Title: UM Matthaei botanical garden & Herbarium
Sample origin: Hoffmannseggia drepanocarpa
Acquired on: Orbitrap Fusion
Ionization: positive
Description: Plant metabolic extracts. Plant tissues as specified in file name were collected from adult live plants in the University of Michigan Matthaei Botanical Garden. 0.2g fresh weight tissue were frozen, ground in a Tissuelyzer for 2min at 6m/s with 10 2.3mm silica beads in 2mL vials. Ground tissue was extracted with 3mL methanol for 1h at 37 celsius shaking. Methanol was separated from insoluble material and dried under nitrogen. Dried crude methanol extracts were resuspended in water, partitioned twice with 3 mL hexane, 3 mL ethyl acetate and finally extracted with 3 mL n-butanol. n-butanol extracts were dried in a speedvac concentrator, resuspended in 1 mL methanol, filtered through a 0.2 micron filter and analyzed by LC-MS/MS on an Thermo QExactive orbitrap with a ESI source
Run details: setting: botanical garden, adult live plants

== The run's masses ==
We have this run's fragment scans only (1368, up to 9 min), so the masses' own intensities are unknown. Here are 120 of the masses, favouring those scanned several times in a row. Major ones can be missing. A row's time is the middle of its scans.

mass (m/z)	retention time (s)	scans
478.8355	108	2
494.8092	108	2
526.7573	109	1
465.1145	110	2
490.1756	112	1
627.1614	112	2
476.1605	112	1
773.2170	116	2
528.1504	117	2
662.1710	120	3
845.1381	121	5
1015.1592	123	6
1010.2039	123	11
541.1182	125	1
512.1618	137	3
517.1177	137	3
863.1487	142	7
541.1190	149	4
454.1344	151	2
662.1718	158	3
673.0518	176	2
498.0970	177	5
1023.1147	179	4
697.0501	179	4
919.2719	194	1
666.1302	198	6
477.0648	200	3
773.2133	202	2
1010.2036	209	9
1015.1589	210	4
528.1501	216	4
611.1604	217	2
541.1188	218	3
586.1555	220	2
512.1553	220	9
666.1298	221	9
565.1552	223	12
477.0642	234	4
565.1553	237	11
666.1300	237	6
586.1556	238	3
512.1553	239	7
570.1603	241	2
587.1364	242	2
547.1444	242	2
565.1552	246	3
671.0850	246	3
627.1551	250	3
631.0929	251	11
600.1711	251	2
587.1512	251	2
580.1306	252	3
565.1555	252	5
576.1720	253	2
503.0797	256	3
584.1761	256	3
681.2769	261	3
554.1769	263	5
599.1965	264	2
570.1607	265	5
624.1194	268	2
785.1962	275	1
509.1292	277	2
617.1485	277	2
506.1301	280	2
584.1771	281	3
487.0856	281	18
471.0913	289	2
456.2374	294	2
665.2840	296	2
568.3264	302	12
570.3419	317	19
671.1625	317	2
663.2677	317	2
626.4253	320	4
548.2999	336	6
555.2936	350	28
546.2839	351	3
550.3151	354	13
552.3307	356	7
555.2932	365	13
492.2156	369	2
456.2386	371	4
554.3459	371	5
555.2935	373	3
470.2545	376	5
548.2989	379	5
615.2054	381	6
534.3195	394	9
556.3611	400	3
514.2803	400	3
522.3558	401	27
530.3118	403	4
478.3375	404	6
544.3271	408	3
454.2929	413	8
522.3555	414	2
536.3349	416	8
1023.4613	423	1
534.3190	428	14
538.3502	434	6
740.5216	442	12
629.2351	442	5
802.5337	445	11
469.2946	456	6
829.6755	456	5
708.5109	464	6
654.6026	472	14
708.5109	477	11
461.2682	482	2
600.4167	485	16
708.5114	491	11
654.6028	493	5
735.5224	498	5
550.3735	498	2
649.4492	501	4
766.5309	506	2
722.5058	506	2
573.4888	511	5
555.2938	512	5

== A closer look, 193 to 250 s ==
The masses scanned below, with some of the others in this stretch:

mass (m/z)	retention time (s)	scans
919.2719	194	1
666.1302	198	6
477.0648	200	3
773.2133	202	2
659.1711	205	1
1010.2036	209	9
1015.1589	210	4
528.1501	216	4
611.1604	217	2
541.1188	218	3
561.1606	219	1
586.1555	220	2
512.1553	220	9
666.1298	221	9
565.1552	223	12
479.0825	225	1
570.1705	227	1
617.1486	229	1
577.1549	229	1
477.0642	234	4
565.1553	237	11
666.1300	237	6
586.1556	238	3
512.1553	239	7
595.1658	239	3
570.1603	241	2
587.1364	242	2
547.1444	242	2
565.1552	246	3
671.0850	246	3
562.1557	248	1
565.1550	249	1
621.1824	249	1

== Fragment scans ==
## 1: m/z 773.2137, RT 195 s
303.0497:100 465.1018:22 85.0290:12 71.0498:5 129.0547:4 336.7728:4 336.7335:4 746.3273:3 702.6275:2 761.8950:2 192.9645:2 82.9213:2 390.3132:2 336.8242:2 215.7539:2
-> C33H41O21+; most likely C33H40O21 as [M+H]+. No structure assigned. (p = 0.99).
Peaks:
465.1018 = C21H21O12+
303.0497 = C15H11O7+
129.0547 = C6H9O3+
85.0290 = C4H5O2+
71.0498 = C4H7O+
Chance of each structure for C33H40O21 [M+H]+:
CC1OC(OC2C(Oc3c(-c4ccc(O)c(O)c4)oc4cc(OC5OC(CO)C(O)C(O)C5O)cc(O)c4c3=O)OC(CO)C(O)C2O)C(O)C(O)C1O: 8%
CC1OC(OCC2OC(Oc3c(-c4ccc(O)cc4)oc4cc(O)c(OC5OC(CO)C(O)C(O)C5O)c(O)c4c3=O)C(O)C(O)C2O)C(O)C(O)C1O: 4%
CC1OC(OCC2OC(Oc3cc(O)c4c(=O)c(OC5OC(CO)C(O)C(O)C5O)c(-c5ccc(O)c(O)c5)oc4c3)C(O)C(O)C2O)C(O)C(O)C1O: 3%
none of these: 85%

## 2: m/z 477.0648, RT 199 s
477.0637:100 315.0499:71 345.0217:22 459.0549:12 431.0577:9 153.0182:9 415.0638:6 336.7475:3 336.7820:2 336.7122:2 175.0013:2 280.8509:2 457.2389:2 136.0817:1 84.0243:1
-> C19H18NaO13+; most likely C19H18O13 as [M+Na]+. No structure assigned. (p = 0.95).
Peaks:
477.0637 = C19H18NaO13+ (precursor)
459.0549 = C19H16NaO12+
431.0577 = C18H16NaO11+
415.0638 = C18H16NaO10+
345.0217 = C14H10NaO9+
315.0499 = C16H11O7+
153.0182 = C7H5O4+

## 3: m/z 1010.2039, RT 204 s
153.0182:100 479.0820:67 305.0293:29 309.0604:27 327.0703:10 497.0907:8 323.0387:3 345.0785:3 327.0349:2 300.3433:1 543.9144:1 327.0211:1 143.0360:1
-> C42H44NO28+; most likely C42H40O28 as [M+NH4]+. No structure assigned. (p = 0.77).
Peaks:
479.0820 = C21H19O13+
327.0703 = C14H15O9+
309.0604 = C14H13O8+
305.0293 = C14H9O8+
153.0182 = C7H5O4+

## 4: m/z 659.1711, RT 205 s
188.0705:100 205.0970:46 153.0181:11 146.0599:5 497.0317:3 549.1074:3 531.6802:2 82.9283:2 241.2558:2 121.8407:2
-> Tentative formulas, best first: C30H31N2O15+ 0.29. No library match.

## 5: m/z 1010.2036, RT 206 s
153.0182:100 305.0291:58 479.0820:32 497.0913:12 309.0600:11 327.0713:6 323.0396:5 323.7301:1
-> C42H44NO28+; most likely C42H40O28 as [M+NH4]+. No structure assigned. (p = 0.78).
Peaks:
497.0913 = C21H21O14+
479.0820 = C21H19O13+
327.0713 = C14H15O9+
323.0396 = C14H11O9+
309.0600 = C14H13O8+
305.0291 = C14H9O8+
153.0182 = C7H5O4+

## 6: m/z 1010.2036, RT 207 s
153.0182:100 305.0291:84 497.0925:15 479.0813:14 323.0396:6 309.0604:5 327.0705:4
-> C42H44NO28+; most likely C42H40O28 as [M+NH4]+. No structure assigned. (p = 0.78).
Peaks:
497.0925 = C21H21O14+
479.0813 = C21H19O13+
327.0705 = C14H15O9+
323.0396 = C14H11O9+
309.0604 = C14H13O8+
305.0291 = C14H9O8+
153.0182 = C7H5O4+

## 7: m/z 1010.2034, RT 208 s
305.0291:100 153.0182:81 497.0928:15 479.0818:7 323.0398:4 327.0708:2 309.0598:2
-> C42H44NO28+; most likely C42H40O28 as [M+NH4]+. No structure assigned. (p = 0.78).
Peaks:
497.0928 = C21H21O14+
479.0818 = C21H19O13+
305.0291 = C14H9O8+
153.0182 = C7H5O4+

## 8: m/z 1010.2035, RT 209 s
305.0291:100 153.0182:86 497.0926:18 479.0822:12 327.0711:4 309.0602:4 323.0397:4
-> C42H44NO28+; most likely C42H40O28 as [M+NH4]+. No structure assigned. (p = 0.78).
Peaks:
497.0926 = C21H21O14+
479.0822 = C21H19O13+
327.0711 = C14H15O9+
305.0291 = C14H9O8+
153.0182 = C7H5O4+

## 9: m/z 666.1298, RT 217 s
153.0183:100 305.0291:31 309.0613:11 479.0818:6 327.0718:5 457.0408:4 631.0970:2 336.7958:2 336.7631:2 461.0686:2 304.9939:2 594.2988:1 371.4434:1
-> C28H28NO18+; most likely C28H24O18 as [M+NH4]+. No structure assigned. (p = 1.00).
Peaks:
479.0818 = C21H19O13+
457.0408 = C21H13O12+
327.0718 = C14H15O9+
309.0613 = C14H13O8+
305.0291 = C14H9O8+
153.0183 = C7H5O4+

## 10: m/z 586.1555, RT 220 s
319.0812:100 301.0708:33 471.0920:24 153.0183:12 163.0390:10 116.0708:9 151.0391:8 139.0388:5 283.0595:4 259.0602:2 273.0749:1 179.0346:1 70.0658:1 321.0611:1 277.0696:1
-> Composition C28H28NO13+; not identified further. (p = 0.99).
Peaks:
471.0920 = C23H19O11+
319.0812 = C16H15O7+
301.0708 = C16H13O6+
163.0390 = C9H7O3+
153.0183 = C7H5O4+
151.0391 = C8H7O3+
139.0388 = C7H7O3+
116.0708 = C5H10NO2+

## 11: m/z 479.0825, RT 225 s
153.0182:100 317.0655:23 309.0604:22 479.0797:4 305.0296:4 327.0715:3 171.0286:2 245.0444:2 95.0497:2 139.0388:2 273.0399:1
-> Composition C21H19O13+; not identified further. (p = 1.00).
Peaks:
479.0797 = C21H19O13+ (precursor)
317.0655 = C16H13O7+
309.0604 = C14H13O8+
153.0182 = C7H5O4+
Chance of each structure for C21H18O13 [M+H]+:
O=C(OC1CC2(O)CC(OC2=O)C1OC(=O)c1cc(O)c(O)c(O)c1)c1cc(O)c(O)c(O)c1: 10%
3,5-Di-O-galloylshikimic acid, O=C(O)C1=CC(OC(=O)c2cc(O)c(O)c(O)c2)C(O)C(OC(=O)c2cc(O)c(O)c(O)c2)C1: 10%
O=C(O)C1=CC(O)C(OC(=O)c2cc(O)c(O)c(O)c2)C(OC(=O)c2cc(O)c(O)c(O)c2)C1: 9%
none of these: 71%

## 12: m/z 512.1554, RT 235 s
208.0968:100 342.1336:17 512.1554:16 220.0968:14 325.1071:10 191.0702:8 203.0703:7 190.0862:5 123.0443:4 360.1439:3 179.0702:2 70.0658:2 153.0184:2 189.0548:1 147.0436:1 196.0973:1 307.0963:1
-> C26H26NO10+; most likely C26H25NO10 as [M+H]+. No structure assigned. (p = 0.99).
Peaks:
512.1554 = C26H26NO10+ (precursor)
342.1336 = C19H20NO5+
325.1071 = C19H17O5+
220.0968 = C12H14NO3+
208.0968 = C11H14NO3+
203.0703 = C12H11O3+
191.0702 = C11H11O3+
190.0862 = C11H12NO2+

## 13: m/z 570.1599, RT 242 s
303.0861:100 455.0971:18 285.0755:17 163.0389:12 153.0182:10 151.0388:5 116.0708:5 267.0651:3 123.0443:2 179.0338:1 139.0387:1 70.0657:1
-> Ion formula probably C28H28NO12+. (p = 0.51).
Peaks:
455.0971 = C23H19O10+
303.0861 = C16H15O6+
285.0755 = C16H13O5+
163.0389 = C9H7O3+
153.0182 = C7H5O4+
151.0388 = C8H7O3+
116.0708 = C5H10NO2+

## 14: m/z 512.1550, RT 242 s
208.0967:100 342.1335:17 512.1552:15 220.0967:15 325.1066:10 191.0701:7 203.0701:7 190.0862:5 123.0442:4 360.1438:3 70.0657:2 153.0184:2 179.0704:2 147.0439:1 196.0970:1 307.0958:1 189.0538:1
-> C26H26NO10+; most likely C26H25NO10 as [M+H]+. No structure assigned. (p = 0.99).
Peaks:
512.1552 = C26H26NO10+ (precursor)
342.1335 = C19H20NO5+
325.1066 = C19H17O5+
220.0967 = C12H14NO3+
208.0967 = C11H14NO3+
203.0701 = C12H11O3+
191.0701 = C11H11O3+
190.0862 = C11H12NO2+
123.0442 = C7H7O2+

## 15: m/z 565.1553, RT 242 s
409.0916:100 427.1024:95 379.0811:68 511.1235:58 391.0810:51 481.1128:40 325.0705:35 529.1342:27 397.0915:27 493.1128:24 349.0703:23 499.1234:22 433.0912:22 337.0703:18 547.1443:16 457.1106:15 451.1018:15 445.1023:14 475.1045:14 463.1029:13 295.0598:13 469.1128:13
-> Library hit: Isoschaftoside; C26H28O14; [M+H]+; O=c1cc(-c2ccc(O)cc2)oc2c(C3OC(CO)C(O)C(O)C3O)c(O)c(C3OCC(O)C(O)C3O)c(O)c12. The spectrum does not separate it from Schaftoside (O=c1cc(-c2ccc(O)cc2)oc2c(C3OCC(O)C(O)C3O)c(O)c(C3OC(CO)C(O)C(O)C3O)c(O)c12).
Peaks:
529.1342 = C26H25O12+
511.1235 = C26H23O11+
499.1234 = C25H23O11+
493.1128 = C26H21O10+
481.1128 = C25H21O10+
475.1045 = C26H19O9+
469.1128 = C24H21O10+
463.1029 = C25H19O9+
451.1018 = C24H19O9+
433.0912 = C24H17O8+
427.1024 = C22H19O9+
397.0915 = C21H17O8+
337.0703 = C19H13O6+
325.0705 = C18H13O6+
295.0598 = C17H11O5+

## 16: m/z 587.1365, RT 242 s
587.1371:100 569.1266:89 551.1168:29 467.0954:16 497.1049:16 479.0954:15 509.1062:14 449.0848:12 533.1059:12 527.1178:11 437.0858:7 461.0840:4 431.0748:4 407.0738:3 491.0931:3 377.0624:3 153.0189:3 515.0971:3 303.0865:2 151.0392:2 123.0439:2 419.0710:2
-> Appears at about the same time as scan 15, and together they fit one molecule, C26H28O14, as [M+H]+ there and [M+Na]+ here. From this scan alone: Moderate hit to Schaftoside, O=c1cc(-c2ccc(O)cc2)oc2c(C3OCC(O)C(O)C3O)c(O)c(C3OC(CO)C(O)C(O)C3O)c(O)c12; C26H28O14 as [M+Na]+. The formula is firmer than the structure. The spectrum does not separate it from Isoschaftoside (O=c1cc(-c2ccc(O)cc2)oc2c(C3OC(CO)C(O)C(O)C3O)c(O)c(C3OCC(O)C(O)C3O)c(O)c12).
Peaks:
587.1371 = C26H28NaO14+ (precursor)
569.1266 = C26H26NaO13+
497.1049 = C23H22NaO11+
431.0748 = C24H15O8+
407.0738 = C20H16NaO8+
377.0624 = C19H14NaO7+

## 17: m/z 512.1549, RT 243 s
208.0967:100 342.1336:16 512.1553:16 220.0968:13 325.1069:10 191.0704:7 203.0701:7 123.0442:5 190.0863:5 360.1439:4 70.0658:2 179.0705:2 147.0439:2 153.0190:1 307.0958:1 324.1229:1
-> C26H26NO10+; most likely C26H25NO10 as [M+H]+. No structure assigned. (p = 0.99).
Peaks:
512.1553 = C26H26NO10+ (precursor)
342.1336 = C19H20NO5+
325.1069 = C19H17O5+
220.0968 = C12H14NO3+
208.0967 = C11H14NO3+
203.0701 = C12H11O3+
191.0704 = C11H11O3+
190.0863 = C11H12NO2+
123.0442 = C7H7O2+

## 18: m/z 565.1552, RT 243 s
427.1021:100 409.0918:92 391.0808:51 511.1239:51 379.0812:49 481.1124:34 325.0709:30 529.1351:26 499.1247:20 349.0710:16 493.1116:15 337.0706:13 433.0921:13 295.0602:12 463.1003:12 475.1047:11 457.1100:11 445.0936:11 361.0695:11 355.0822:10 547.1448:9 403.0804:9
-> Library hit: Isoschaftoside; C26H28O14; [M+H]+; OC1C(CO)OC(c2c(O)c(C3OCC(O)C(O)C3O)c(O)c3c(=O)cc(-c4ccc(O)cc4)oc23)C(O)C1O. Could also be Schaftoside (O=c1cc(-c2ccc(O)cc2)oc2c(C3OCC(O)C(O)C3O)c(O)c(C3OC(CO)C(O)C(O)C3O)c(O)c12).
Peaks:
529.1351 = C26H25O12+
511.1239 = C26H23O11+
499.1247 = C25H23O11+
493.1116 = C26H21O10+
481.1124 = C25H21O10+
475.1047 = C26H19O9+
445.0936 = C25H17O8+
433.0921 = C24H17O8+
427.1021 = C22H19O9+
403.0804 = C23H15O7+
355.0822 = C19H15O7+
337.0706 = C19H13O6+
325.0709 = C18H13O6+
295.0602 = C17H11O5+

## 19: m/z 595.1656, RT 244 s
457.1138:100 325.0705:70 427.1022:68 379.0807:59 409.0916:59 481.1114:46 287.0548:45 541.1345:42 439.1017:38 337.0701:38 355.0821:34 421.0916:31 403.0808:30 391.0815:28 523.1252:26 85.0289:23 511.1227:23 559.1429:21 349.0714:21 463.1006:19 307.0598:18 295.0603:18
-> Putatively Vicenin 2 (C27H30O15, [M+H]+): C1(c2c(O)c(C3OC(CO)C(O)C(O)C3O)c3oc(-c4ccc(O)cc4)cc(=O)c3c2O)OC(CO)C(O)C(O)C1O.
Peaks:
559.1429 = C27H27O13+
541.1345 = C27H25O12+
523.1252 = C27H23O11+
511.1227 = C26H23O11+
481.1114 = C25H21O10+
463.1006 = C25H19O9+
457.1138 = C23H21O10+
427.1022 = C22H19O9+
355.0821 = C19H15O7+
337.0701 = C19H13O6+
325.0705 = C18H13O6+
307.0598 = C18H11O5+
295.0603 = C17H11O5+
287.0548 = C15H11O6+
85.0289 = C4H5O2+

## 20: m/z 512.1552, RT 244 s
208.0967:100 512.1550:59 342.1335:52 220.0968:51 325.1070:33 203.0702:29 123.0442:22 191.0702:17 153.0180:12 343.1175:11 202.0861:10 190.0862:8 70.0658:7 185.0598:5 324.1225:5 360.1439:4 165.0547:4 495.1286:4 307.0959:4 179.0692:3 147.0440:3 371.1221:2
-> C26H26NO10+; most likely C26H25NO10 as [M+H]+. No structure assigned. (p = 0.98).
Peaks:
512.1550 = C26H26NO10+ (precursor)
360.1439 = C19H22NO6+
343.1175 = C19H19O6+
342.1335 = C19H20NO5+
325.1070 = C19H17O5+
324.1225 = C19H18NO4+
220.0968 = C12H14NO3+
208.0967 = C11H14NO3+
203.0702 = C12H11O3+
202.0861 = C12H12NO2+
191.0702 = C11H11O3+
190.0862 = C11H12NO2+
185.0598 = C12H9O2+
165.0547 = C9H9O3+
153.0180 = C7H5O4+
123.0442 = C7H7O2+
70.0658 = C4H8N+

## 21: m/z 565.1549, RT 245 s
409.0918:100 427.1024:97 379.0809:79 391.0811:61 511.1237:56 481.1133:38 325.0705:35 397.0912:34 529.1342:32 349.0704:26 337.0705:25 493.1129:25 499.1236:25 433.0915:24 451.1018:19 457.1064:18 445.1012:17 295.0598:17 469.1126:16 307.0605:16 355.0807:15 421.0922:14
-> C26H28O14, seen as [M+H]+. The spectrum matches Isoschaftoside, O=c1cc(-c2ccc(O)cc2)oc2c(C3OC(CO)C(O)C(O)C3O)c(O)c(C3OCC(O)C(O)C3O)c(O)c12 (MSI level 2). Could also be Schaftoside (O=c1cc(-c2ccc(O)cc2)oc2c(C3OCC(O)C(O)C3O)c(O)c(C3OC(CO)C(O)C(O)C3O)c(O)c12).
Peaks:
529.1342 = C26H25O12+
511.1237 = C26H23O11+
499.1236 = C25H23O11+
493.1129 = C26H21O10+
481.1133 = C25H21O10+
469.1126 = C24H21O10+
451.1018 = C24H19O9+
433.0915 = C24H17O8+
427.1024 = C22H19O9+
421.0922 = C23H17O8+
397.0912 = C21H17O8+
355.0807 = C19H15O7+
337.0705 = C19H13O6+
325.0705 = C18H13O6+
307.0605 = C18H11O5+
295.0598 = C17H11O5+

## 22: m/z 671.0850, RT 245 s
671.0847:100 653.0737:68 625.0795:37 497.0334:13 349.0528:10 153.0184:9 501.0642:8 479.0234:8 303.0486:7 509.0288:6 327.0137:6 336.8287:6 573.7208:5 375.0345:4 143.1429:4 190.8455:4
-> C28H24NaO18+; most likely C28H24O18 as [M+Na]+. No structure assigned. (p = 0.95).
Peaks:
671.0847 = C28H24NaO18+ (precursor)
653.0737 = C28H22NaO17+
625.0795 = C27H22NaO16+
501.0642 = C21H18NaO13+
349.0528 = C14H14NaO9+
303.0486 = C13H12NaO7+
153.0184 = C7H5O4+

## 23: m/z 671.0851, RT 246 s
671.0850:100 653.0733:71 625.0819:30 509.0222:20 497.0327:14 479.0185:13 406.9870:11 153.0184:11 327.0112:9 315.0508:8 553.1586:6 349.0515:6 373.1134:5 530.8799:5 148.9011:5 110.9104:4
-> C28H24NaO18+; most likely C28H24O18 as [M+Na]+. No structure assigned. (p = 0.94).
Peaks:
671.0850 = C28H24NaO18+ (precursor)
653.0733 = C28H22NaO17+
625.0819 = C27H22NaO16+
509.0222 = C20H13O16+
497.0327 = C21H14NaO13+
327.0112 = C14H8NaO8+
315.0508 = C16H11O7+
153.0184 = C7H5O4+

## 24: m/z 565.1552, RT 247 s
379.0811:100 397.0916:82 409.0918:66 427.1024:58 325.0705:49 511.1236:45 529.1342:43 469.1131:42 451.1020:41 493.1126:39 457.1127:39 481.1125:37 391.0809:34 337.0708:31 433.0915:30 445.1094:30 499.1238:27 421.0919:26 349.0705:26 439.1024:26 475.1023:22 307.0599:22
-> Composition C26H29O14+; not identified further. (p = 1.00).
Peaks:
529.1342 = C26H25O12+
511.1236 = C26H23O11+
499.1238 = C25H23O11+
493.1126 = C26H21O10+
481.1125 = C25H21O10+
475.1023 = C26H19O9+
469.1131 = C24H21O10+
457.1127 = C23H21O10+
451.1020 = C24H19O9+
439.1024 = C23H19O9+
433.0915 = C24H17O8+
427.1024 = C22H19O9+
421.0919 = C23H17O8+
397.0916 = C21H17O8+
337.0708 = C19H13O6+
325.0705 = C18H13O6+
307.0599 = C18H11O5+

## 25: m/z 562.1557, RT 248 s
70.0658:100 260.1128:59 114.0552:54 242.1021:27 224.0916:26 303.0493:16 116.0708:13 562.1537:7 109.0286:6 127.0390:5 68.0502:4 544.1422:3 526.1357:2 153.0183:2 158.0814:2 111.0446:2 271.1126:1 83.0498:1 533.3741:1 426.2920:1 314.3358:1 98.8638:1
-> The ion is best explained as C26H28NO13+.
Peaks:
562.1537 = C26H28NO13+ (precursor)
303.0493 = C15H11O7+
260.1128 = C11H18NO6+
242.1021 = C11H16NO5+
224.0916 = C11H14NO4+
127.0390 = C6H7O3+
116.0708 = C5H10NO2+
114.0552 = C5H8NO2+
109.0286 = C6H5O2+
70.0658 = C4H8N+
68.0502 = C4H6N+

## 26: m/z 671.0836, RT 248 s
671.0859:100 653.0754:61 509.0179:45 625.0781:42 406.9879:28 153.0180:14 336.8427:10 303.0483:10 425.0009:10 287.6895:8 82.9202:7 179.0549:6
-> C28H24NaO18+; most likely C28H24O18 as [M+Na]+. No structure assigned. This scan alone may not settle the call. (p = 0.90).
Peaks:
671.0859 = C28H24NaO18+ (precursor)
653.0754 = C28H22NaO17+
625.0781 = C27H22NaO16+
425.0009 = C16H9O14+
303.0483 = C13H12NaO7+
179.0549 = C6H11O6+
153.0180 = C7H5O4+

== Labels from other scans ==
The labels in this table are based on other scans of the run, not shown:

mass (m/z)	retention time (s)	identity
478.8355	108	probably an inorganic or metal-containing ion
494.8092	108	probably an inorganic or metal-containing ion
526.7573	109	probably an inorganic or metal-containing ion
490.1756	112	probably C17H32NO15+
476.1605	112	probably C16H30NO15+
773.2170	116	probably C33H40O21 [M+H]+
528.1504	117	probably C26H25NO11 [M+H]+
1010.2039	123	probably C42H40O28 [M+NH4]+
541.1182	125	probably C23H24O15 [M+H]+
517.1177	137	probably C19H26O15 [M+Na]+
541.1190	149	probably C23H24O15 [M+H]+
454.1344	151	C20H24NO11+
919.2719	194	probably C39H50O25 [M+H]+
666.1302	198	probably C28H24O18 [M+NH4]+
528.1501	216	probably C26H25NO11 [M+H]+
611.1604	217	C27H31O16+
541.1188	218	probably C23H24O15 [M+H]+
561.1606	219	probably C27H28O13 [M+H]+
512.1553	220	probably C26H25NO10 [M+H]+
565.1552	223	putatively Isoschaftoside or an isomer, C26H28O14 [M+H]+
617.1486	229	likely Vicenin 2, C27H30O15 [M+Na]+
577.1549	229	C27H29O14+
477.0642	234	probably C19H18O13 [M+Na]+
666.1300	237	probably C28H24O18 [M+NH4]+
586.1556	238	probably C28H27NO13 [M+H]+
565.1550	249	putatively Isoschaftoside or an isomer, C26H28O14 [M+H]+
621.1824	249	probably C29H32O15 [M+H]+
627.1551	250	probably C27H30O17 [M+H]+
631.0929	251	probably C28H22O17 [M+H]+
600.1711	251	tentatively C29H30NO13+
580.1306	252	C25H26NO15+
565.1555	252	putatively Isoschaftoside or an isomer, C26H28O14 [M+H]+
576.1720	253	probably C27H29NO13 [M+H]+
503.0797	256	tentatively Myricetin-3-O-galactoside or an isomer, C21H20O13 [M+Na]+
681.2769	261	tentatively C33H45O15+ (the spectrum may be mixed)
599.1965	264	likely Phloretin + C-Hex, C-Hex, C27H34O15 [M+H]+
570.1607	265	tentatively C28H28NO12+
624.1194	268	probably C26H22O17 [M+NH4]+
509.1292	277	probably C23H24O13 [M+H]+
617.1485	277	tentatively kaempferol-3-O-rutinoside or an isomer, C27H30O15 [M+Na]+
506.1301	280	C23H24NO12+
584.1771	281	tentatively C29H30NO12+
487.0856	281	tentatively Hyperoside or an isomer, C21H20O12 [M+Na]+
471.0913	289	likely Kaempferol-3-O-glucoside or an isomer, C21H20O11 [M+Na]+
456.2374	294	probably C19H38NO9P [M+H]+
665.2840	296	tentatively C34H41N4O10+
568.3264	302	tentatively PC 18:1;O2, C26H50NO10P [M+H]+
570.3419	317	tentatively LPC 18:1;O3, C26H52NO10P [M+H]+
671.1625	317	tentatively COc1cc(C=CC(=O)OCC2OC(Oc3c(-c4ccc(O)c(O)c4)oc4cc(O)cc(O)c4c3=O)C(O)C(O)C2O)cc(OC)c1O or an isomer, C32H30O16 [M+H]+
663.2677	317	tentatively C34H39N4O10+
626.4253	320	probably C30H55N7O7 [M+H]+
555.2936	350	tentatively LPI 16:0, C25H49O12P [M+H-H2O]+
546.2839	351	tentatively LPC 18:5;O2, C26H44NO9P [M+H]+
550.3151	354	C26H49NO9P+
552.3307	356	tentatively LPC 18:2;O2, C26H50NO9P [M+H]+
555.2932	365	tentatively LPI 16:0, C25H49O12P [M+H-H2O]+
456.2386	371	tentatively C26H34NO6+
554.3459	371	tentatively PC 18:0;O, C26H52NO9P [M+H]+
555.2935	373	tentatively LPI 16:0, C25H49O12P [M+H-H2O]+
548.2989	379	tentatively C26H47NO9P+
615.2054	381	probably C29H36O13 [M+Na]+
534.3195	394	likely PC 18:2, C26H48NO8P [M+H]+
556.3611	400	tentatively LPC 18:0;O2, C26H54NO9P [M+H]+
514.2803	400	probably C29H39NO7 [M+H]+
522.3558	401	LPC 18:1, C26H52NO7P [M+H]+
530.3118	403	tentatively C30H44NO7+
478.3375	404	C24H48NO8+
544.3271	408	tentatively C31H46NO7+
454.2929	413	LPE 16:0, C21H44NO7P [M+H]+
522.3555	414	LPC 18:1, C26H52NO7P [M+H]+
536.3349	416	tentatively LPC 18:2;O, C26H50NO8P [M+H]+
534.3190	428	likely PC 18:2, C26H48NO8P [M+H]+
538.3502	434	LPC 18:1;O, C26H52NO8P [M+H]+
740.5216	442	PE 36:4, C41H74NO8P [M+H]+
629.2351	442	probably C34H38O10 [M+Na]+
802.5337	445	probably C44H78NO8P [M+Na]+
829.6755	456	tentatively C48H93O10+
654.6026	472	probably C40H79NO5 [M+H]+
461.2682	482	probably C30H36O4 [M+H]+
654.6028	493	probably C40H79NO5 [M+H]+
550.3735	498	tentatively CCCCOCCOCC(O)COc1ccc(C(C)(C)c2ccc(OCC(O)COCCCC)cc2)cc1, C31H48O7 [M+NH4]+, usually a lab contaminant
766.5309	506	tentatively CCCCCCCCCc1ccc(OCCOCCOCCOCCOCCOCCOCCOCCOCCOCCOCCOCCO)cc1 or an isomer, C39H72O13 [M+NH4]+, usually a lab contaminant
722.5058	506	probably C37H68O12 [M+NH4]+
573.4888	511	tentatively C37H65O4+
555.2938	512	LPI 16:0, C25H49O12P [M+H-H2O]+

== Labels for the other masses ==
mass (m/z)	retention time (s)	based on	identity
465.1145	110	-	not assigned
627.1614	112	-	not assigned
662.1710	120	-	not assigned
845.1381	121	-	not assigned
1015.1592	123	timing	probably [M+Na]+ of the molecule that gives 1010.2039 (C42H40O28)
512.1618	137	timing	probably [M+NH4]+ of the molecule that gives 517.1177 (C19H26O15)
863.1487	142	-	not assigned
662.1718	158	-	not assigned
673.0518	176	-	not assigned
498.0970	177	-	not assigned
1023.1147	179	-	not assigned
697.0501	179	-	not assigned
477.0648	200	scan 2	probably C19H18O13 [M+Na]+
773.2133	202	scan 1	probably C33H40O21 [M+H]+
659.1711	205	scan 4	not assigned
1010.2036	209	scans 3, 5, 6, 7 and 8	probably C42H40O28 [M+NH4]+
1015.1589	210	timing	probably [M+Na]+ of the molecule that gives 1010.2036 (C42H40O28)
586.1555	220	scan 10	C28H28NO13+
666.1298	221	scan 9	probably C28H24O18 [M+NH4]+
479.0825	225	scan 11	C21H19O13+
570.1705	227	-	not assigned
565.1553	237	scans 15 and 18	putatively Isoschaftoside or an isomer, C26H28O14 [M+H]+
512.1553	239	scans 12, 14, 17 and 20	probably C26H25NO10 [M+H]+
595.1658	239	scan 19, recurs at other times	putatively Vicenin 2, C27H30O15 [M+H]+ (perhaps background, or a peak's tail)
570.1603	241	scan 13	tentatively C28H28NO12+
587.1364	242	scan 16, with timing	tentatively Schaftoside or an isomer, C26H28O14 [M+Na]+, though it may just be [M+Na]+ of the molecule that gives 565.1552 (putatively Isoschaftoside or an isomer)
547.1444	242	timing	probably [M+H-H2O]+ of the molecule that gives 565.1552 (putatively Isoschaftoside or an isomer)
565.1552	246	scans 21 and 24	putatively Isoschaftoside or an isomer, C26H28O14 [M+H]+
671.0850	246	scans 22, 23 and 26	probably C28H24O18 [M+Na]+
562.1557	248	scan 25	C26H28NO13+
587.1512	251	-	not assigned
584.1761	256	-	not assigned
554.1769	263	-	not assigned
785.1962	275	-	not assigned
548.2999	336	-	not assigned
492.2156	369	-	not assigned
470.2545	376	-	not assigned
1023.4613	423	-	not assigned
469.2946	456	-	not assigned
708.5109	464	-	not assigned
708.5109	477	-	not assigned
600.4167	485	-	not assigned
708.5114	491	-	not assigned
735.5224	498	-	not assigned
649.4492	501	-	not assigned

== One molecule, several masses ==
- At 123 s, 2 masses probably come from one molecule, C42H40O28: 1010.2039 [M+NH4]+ and 1015.1592 [M+Na]+.
- At 137 s, 2 masses probably come from one molecule, C19H26O15: 517.1177 [M+Na]+ and 512.1618 [M+NH4]+.
- At 209 s, 2 masses probably come from one molecule, C42H40O28: 1010.2036 [M+NH4]+ and 1015.1589 [M+Na]+.
- At 246 s, 2 masses probably come from one molecule, putatively Isoschaftoside or an isomer (C26H28O14): 565.1552 [M+H]+ and 547.1444 [M+H-H2O]+.